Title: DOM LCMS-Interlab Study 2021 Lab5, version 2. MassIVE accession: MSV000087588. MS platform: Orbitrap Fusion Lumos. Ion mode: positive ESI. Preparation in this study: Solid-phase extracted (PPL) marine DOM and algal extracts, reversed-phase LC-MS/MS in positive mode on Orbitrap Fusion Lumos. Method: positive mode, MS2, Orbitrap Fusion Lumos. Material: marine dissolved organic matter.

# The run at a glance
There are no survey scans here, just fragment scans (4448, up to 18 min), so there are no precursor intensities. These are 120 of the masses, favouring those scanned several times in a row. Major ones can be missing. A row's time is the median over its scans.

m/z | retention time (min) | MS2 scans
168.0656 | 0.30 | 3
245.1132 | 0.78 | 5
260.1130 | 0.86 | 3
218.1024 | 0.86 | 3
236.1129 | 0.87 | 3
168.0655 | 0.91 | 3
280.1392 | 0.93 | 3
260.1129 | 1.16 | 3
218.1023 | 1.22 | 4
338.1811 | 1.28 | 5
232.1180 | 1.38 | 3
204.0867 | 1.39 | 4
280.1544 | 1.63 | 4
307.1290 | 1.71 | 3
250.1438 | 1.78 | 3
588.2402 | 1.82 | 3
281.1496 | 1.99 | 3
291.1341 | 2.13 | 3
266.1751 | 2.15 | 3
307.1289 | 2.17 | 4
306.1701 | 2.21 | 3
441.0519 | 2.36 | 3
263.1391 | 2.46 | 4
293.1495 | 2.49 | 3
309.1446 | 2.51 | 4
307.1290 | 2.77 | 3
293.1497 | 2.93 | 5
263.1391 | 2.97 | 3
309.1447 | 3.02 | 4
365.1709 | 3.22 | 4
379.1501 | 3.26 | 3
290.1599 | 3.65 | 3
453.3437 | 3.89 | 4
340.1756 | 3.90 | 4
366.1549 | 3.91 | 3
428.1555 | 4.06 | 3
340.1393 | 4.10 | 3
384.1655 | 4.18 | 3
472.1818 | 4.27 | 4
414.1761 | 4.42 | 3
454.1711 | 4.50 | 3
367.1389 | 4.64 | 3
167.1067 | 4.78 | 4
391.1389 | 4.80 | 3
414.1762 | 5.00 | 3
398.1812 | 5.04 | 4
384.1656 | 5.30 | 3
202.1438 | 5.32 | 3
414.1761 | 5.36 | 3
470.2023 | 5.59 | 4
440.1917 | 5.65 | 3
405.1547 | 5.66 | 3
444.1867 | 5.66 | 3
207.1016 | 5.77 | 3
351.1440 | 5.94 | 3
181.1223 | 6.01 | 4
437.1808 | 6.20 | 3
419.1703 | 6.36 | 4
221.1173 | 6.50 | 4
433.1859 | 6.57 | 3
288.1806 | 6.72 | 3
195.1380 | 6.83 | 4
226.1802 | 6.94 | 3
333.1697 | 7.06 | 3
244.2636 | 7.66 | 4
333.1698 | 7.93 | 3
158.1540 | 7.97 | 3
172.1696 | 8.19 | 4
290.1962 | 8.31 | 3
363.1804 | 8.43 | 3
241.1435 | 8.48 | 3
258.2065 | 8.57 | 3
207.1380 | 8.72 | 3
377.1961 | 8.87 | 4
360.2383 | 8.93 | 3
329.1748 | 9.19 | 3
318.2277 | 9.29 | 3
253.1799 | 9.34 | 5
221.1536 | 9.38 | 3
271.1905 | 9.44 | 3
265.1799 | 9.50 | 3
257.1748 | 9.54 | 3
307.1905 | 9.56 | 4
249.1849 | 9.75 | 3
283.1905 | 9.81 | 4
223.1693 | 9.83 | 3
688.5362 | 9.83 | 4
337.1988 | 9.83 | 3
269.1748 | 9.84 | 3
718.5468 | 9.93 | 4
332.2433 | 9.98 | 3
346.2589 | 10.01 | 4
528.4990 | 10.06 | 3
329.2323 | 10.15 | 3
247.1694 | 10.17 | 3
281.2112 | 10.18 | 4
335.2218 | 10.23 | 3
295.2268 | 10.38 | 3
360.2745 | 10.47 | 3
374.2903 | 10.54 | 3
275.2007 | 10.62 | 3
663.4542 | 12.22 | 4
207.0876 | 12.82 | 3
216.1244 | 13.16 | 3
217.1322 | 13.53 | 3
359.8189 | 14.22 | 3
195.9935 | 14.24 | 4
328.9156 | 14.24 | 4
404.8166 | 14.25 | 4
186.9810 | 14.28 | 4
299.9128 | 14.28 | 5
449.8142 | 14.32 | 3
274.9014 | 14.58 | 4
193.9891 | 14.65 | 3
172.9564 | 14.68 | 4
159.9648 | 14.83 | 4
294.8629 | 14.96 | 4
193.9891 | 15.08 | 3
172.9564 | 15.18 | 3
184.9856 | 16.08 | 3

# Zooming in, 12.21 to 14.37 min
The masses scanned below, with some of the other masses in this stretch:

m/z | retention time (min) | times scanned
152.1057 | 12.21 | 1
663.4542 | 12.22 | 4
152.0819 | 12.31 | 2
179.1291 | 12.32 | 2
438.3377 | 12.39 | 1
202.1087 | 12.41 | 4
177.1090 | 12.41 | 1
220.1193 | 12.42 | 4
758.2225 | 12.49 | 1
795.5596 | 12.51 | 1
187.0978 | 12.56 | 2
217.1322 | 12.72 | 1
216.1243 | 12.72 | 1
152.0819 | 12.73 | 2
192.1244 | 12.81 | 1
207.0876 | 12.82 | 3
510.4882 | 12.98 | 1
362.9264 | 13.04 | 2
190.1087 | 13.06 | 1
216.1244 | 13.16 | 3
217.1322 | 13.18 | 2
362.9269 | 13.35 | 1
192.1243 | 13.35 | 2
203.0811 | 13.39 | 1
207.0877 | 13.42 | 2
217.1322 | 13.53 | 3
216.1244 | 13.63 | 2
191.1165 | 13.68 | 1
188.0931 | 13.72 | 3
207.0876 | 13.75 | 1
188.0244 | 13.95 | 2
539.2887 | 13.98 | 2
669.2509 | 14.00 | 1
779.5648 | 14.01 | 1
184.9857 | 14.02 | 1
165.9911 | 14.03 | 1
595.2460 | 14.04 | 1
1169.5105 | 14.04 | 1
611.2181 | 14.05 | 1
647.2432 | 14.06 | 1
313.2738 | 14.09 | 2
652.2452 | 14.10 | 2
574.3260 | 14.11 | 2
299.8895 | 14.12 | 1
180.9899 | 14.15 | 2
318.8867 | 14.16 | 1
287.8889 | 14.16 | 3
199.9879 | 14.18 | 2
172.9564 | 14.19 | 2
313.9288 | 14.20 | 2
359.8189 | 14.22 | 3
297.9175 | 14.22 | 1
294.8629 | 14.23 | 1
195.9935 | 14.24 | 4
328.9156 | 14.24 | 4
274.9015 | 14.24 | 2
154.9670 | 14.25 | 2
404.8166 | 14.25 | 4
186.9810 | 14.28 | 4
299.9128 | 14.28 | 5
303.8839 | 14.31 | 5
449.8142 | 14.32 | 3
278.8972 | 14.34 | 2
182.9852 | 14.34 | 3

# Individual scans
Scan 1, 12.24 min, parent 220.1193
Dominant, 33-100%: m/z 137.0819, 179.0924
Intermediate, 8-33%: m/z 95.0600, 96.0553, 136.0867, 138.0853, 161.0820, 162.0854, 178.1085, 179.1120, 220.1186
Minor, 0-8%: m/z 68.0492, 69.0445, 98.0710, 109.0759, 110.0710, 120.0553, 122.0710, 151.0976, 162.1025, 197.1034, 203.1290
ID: The ion is C10H14N5O+. Another ion of the same compound would help confirm this. Confidence 0.97.
Annotated peaks: 68.0492 C4H6N+; 69.0445 C3H5N2+; 95.0600 C5H7N2+; 96.0553 C4H6N3+; 98.0710 C4H8N3+; 109.0759 C6H9N2+; 110.0710 C5H8N3+; 120.0553 C6H6N3+; 122.0710 C6H8N3+; 136.0867 C7H10N3+; 137.0819 C6H9N4+; 151.0976 C7H11N4+; 161.0820 C8H9N4+; 162.1025 C9H12N3+; 178.1085 C8H12N5+; 179.0924 C8H11N4O+; 220.1186 C10H14N5O+ precursor

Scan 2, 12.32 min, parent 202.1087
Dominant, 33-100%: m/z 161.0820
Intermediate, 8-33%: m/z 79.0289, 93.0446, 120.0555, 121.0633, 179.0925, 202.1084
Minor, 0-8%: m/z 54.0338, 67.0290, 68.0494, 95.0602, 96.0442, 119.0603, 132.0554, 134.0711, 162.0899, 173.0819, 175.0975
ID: The ion is C10H12N5+. Confidence 0.99.
Annotated peaks: 68.0494 C4H6N+; 79.0289 C4H3N2+; 93.0446 C5H5N2+; 119.0603 C7H7N2+; 120.0555 C6H6N3+; 134.0711 C7H8N3+; 161.0820 C8H9N4+; 202.1084 C10H12N5+ precursor

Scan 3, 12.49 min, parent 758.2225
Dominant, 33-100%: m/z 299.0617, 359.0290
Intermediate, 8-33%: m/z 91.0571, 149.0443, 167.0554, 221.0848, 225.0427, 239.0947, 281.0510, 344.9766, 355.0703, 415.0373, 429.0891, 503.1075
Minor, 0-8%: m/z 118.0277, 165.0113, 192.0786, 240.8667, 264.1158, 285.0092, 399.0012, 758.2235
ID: Reads as siloxane background ion. Confidence 0.95.

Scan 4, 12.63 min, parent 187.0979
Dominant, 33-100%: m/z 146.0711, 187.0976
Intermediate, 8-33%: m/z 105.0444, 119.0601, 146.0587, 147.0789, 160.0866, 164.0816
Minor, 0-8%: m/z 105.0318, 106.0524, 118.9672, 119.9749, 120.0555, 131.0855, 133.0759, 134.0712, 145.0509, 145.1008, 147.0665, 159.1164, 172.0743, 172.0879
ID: The ion is C10H11N4+. Confidence 0.99.
Annotated peaks: 105.0444 C6H5N2+; 119.0601 C7H7N2+; 120.0555 C6H6N3+; 133.0759 C8H9N2+; 134.0712 C7H8N3+; 145.0509 C7H5N4+; 146.0587 C7H6N4+•; 146.0711 C8H8N3+; 147.0665 C7H7N4+; 147.0789 C8H9N3+•; 160.0866 C9H10N3+; 187.0976 C10H11N4+ precursor

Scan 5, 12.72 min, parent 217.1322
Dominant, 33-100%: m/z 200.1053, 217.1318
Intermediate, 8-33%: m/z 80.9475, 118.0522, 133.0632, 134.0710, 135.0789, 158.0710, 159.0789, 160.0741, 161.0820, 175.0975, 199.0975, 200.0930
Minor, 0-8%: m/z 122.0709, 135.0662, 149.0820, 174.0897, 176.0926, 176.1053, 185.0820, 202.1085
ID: Precursor loses NH3 to 200.1053. Low-mass fragments fit 161.0820 C8H9N4+, 158.0710 C9H8N3+, 149.0820 C7H9N4+. Formula: undetermined. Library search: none.

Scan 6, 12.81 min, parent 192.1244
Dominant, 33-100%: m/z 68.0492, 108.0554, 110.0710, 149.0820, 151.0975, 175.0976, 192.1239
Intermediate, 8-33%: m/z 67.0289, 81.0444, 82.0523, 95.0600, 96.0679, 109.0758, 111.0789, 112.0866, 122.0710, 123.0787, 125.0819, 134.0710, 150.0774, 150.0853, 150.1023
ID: The ion is C9H14N5+. Confidence 0.98.
Annotated peaks: 67.0289 C3H3N2+; 68.0492 C4H6N+; 81.0444 C4H5N2+; 95.0600 C5H7N2+; 108.0554 C5H6N3+; 109.0758 C6H9N2+; 110.0710 C5H8N3+; 112.0866 C5H10N3+; 122.0710 C6H8N3+; 123.0787 C6H9N3+•; 125.0819 C5H9N4+; 134.0710 C7H8N3+; 149.0820 C7H9N4+; 150.0774 C6H8N5+; 150.1023 C8H12N3+; 151.0975 C7H11N4+; 175.0976 C9H11N4+; 192.1239 C9H14N5+ precursor

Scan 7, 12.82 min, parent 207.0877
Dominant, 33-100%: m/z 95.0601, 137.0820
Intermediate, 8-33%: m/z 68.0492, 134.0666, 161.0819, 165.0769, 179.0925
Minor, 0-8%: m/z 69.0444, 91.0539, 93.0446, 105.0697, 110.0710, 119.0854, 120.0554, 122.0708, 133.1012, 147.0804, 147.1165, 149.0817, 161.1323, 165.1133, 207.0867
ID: The ion is C9H11N4O2+. Confidence 0.99.
Annotated peaks: 68.0492 C4H6N+; 69.0444 C3H5N2+; 93.0446 C5H5N2+; 95.0601 C5H7N2+; 110.0710 C5H8N3+; 120.0554 C6H6N3+; 137.0820 C6H9N4+; 161.0819 C8H9N4+; 165.0769 C7H9N4O+; 179.0925 C8H11N4O+; 207.0867 C9H11N4O2+ precursor

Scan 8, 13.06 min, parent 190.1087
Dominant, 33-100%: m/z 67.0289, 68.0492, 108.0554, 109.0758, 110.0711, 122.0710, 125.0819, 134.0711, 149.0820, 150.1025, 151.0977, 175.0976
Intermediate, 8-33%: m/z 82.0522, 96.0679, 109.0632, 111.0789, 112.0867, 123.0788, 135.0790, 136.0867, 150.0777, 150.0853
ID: The ion is C9H12N5+. A better scan would help confirm this. Confidence 0.97.
Annotated peaks: 67.0289 C3H3N2+; 68.0492 C4H6N+; 108.0554 C5H6N3+; 109.0632 C5H7N3+•; 109.0758 C6H9N2+; 110.0711 C5H8N3+; 112.0867 C5H10N3+; 122.0710 C6H8N3+; 123.0788 C6H9N3+•; 125.0819 C5H9N4+; 134.0711 C7H8N3+; 135.0790 C7H9N3+•; 136.0867 C7H10N3+; 149.0820 C7H9N4+; 150.0777 C6H8N5+; 150.1025 C8H12N3+; 151.0977 C7H11N4+

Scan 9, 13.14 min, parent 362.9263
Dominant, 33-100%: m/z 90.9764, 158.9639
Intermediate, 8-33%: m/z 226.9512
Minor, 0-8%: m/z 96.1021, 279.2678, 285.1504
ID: Reads as salt cluster ion. Confidence 0.80.

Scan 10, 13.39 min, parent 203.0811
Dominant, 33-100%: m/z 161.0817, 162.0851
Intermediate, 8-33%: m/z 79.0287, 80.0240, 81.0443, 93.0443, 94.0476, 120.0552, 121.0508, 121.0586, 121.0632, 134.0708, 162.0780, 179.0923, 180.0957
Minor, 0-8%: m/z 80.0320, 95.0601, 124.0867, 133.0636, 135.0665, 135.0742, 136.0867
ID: Low-mass fragments fit 161.0817 C8H9N4+, 135.0665 C6H7N4+, 134.0708 C7H8N3+, 124.0867 C6H10N3+, 95.0601 C5H7N2+, 93.0443 C5H5N2+, 81.0443 C4H5N2+, 80.0240 C3H2N3+, 79.0287 C4H3N2+. Formula: undetermined. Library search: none.

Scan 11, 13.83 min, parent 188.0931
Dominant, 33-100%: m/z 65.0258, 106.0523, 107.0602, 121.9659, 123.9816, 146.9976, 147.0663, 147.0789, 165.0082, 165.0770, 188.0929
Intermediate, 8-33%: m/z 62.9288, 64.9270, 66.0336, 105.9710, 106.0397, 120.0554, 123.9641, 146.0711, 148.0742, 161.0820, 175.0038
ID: The ion is C9H10N5+. A better scan would help confirm this. Confidence 0.96.
Annotated peaks: 65.0258 C4H3N+•; 66.0336 C4H4N+; 106.0397 C5H4N3+; 106.0523 C6H6N2+•; 107.0602 C6H7N2+; 120.0554 C6H6N3+; 146.0711 C8H8N3+; 147.0663 C7H7N4+; 147.0789 C8H9N3+•; 148.0742 C7H8N4+•; 161.0820 C8H9N4+; 188.0929 C9H10N5+ precursor

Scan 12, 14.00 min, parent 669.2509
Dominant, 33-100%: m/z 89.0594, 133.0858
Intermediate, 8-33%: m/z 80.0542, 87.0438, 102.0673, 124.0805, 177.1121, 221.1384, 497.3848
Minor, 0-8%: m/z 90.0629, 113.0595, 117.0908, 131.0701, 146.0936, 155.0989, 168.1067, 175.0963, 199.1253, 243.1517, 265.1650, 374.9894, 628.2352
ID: Low-mass fragments fit 133.0858 C6H13O3+, 131.0701 C6H11O3+, 117.0908 C6H13O2+, 89.0594 C4H9O2+, 87.0438 C4H7O2+. Formula: undetermined. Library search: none.

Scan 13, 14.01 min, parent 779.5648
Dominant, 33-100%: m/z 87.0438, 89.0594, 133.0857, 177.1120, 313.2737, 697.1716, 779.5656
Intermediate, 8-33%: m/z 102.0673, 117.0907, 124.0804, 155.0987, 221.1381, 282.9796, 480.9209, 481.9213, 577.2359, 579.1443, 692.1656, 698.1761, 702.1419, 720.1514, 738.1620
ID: Low-mass fragments fit 133.0857 C6H13O3+, 117.0907 C6H13O2+, 89.0594 C4H9O2+, 87.0438 C4H7O2+. Formula: undetermined. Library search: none.

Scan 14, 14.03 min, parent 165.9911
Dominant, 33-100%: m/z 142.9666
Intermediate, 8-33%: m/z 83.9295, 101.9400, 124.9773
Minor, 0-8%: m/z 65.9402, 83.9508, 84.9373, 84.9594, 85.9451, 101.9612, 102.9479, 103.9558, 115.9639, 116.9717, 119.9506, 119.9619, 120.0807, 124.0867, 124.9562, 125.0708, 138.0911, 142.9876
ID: Reads as inorganic or metal-containing ion. Confidence 0.80.

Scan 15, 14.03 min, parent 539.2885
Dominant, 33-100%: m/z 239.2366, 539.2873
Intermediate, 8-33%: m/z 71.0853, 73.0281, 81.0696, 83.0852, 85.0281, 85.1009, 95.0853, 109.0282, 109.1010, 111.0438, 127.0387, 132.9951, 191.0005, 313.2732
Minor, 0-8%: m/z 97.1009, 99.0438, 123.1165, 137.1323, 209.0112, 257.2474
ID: Ion formula probably C25H47O10S+. Confidence 0.51.
Annotated peaks: 71.0853 C5H11+; 73.0281 C3H5O2+; 81.0696 C6H9+; 83.0852 C6H11+; 85.0281 C4H5O2+; 85.1009 C6H13+; 95.0853 C7H11+; 97.1009 C7H13+; 99.0438 C5H7O2+; 109.0282 C6H5O2+; 109.1010 C8H13+; 111.0438 C6H7O2+; 123.1165 C9H15+; 127.0387 C6H7O3+; 132.9951 C4H5O3S+; 137.1323 C10H17+; 191.0005 C6H7O5S+; 209.0112 C6H9O6S+; 239.2366 C16H31O+; 257.2474 C16H33O2+; 313.2732 C19H37O3+; 539.2873 C25H47O10S+ precursor

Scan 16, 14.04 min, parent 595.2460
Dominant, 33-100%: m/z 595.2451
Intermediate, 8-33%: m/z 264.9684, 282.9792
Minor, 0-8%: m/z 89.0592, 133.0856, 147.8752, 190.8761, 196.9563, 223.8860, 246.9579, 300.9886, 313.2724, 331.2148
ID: Low-mass fragments fit 133.0856 C6H13O3+, 89.0592 C4H9O2+. Formula: undetermined. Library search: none.

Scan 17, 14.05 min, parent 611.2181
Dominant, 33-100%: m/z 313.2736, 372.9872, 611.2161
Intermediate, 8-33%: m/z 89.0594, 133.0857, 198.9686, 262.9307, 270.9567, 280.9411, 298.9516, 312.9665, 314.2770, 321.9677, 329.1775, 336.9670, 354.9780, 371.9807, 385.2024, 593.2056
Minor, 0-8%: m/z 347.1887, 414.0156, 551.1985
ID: Low-mass fragments fit 133.0857 C6H13O3+, 89.0594 C4H9O2+. Formula: undetermined. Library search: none.

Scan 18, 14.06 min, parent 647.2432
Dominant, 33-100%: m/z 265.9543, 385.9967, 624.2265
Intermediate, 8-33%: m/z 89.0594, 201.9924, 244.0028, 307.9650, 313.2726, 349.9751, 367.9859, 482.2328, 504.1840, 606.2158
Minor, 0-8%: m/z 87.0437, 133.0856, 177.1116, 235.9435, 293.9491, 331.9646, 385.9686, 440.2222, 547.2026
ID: Low-mass fragments fit 133.0856 C6H13O3+, 89.0594 C4H9O2+. Formula: undetermined. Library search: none.

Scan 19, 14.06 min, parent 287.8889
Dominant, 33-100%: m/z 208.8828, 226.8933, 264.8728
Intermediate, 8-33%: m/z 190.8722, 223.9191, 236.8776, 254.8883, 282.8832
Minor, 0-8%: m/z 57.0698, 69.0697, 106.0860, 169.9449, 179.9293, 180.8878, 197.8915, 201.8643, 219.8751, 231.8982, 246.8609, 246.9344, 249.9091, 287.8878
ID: Reads as inorganic or metal-containing ion. Confidence 0.80.

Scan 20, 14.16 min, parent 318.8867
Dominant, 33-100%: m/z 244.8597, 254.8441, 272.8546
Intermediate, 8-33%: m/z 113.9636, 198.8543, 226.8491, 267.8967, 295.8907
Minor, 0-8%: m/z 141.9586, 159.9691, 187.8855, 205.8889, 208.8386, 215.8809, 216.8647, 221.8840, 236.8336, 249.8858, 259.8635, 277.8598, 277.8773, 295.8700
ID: Reads as inorganic or metal-containing ion. Confidence 0.80.

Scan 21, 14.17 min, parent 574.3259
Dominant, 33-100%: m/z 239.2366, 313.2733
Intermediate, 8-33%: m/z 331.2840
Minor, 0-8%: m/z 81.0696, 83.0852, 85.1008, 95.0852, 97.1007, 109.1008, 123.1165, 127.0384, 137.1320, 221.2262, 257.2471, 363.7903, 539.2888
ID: Tentatively the lipid SQMG 16:0 (C25H48O11S, [M+NH4]+). Confidence 0.59.
Annotated peaks: 81.0696 C6H9+; 83.0852 C6H11+; 85.1008 C6H13+; 95.0852 C7H11+; 109.1008 C8H13+; 123.1165 C9H15+; 239.2366 C16H31O+; 257.2471 C16H33O2+; 313.2733 C19H37O3+; 331.2840 C19H39O4+

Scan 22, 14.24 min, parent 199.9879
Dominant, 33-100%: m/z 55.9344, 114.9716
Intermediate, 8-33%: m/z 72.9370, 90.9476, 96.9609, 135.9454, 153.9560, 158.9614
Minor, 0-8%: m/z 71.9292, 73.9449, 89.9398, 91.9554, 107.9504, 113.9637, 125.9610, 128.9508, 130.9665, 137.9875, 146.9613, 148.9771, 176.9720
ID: Reads as inorganic or metal-containing ion. Confidence 0.80.

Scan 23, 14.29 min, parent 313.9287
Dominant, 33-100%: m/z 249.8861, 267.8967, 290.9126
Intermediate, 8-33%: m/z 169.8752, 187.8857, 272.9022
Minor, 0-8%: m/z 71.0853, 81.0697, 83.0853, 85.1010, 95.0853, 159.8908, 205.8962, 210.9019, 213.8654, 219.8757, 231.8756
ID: Reads as inorganic or metal-containing ion. Confidence 0.80.

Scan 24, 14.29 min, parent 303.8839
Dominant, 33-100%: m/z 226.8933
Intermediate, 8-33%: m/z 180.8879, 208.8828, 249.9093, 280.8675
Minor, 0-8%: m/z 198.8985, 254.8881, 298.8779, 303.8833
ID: Reads as inorganic or metal-containing ion. Confidence 0.80.

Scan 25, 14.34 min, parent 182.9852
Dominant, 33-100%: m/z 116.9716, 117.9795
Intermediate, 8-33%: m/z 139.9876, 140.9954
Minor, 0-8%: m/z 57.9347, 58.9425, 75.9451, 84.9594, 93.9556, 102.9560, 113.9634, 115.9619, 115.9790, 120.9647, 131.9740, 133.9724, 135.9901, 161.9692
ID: Reads as inorganic or metal-containing ion. Confidence 0.80.

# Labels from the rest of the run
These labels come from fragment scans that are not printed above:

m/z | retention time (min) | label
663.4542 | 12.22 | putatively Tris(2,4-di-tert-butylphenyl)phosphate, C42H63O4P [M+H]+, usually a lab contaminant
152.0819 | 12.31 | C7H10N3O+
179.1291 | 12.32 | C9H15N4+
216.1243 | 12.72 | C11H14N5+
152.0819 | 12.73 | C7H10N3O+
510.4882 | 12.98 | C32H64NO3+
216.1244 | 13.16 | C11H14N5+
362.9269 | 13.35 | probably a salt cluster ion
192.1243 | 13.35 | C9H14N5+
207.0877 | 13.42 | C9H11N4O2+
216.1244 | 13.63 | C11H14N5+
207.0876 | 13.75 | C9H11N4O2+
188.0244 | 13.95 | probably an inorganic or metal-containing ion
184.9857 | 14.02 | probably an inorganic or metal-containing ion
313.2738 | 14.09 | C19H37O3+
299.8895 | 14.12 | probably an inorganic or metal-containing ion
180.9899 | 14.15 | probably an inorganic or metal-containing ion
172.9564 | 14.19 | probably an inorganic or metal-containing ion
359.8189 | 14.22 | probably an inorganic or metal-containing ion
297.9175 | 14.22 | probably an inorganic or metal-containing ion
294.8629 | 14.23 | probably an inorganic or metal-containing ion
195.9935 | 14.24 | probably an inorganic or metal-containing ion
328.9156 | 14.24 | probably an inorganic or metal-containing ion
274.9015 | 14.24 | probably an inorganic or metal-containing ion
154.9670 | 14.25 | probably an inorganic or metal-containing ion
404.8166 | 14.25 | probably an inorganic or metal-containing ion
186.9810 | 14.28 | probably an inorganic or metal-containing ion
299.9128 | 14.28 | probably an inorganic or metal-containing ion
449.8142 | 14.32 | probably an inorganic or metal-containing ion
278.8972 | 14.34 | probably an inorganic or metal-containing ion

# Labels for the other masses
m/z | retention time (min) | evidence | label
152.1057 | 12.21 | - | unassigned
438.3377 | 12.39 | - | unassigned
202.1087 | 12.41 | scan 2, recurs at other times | C10H12N5+ (perhaps background, or a peak's tail)
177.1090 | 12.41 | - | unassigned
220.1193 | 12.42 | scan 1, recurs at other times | probably C10H14N5O+ (perhaps background, or a peak's tail)
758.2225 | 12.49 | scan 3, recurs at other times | probably a siloxane background ion (perhaps background, or a peak's tail)
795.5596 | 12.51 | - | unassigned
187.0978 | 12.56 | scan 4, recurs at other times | C10H11N4+ (perhaps background, or a peak's tail)
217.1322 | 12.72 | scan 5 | unassigned
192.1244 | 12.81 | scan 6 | C9H14N5+
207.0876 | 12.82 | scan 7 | C9H11N4O2+
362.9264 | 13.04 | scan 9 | probably a salt cluster ion
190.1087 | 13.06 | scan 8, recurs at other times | probably C9H12N5+ (perhaps background, or a peak's tail)
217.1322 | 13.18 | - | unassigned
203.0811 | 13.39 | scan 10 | unassigned
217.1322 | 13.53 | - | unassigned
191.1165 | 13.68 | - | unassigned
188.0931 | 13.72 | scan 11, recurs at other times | probably C9H10N5+ (perhaps background, or a peak's tail)
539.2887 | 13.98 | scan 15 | tentatively C25H47O10S+
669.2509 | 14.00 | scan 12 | unassigned
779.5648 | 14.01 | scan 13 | unassigned
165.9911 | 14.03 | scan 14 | probably an inorganic or metal-containing ion
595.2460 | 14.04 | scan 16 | unassigned
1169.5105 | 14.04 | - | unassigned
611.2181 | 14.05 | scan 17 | unassigned
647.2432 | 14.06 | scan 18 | unassigned
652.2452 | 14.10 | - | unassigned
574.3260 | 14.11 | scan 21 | tentatively SQMG 16:0, C25H48O11S [M+NH4]+
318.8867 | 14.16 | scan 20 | probably an inorganic or metal-containing ion
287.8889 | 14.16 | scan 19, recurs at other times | probably an inorganic or metal-containing ion (perhaps background, or a peak's tail)
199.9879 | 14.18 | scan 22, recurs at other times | probably an inorganic or metal-containing ion (perhaps background, or a peak's tail)
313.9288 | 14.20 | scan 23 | probably an inorganic or metal-containing ion
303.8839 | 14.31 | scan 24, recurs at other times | probably an inorganic or metal-containing ion (perhaps background, or a peak's tail)
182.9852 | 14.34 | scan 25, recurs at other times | probably an inorganic or metal-containing ion (perhaps background, or a peak's tail)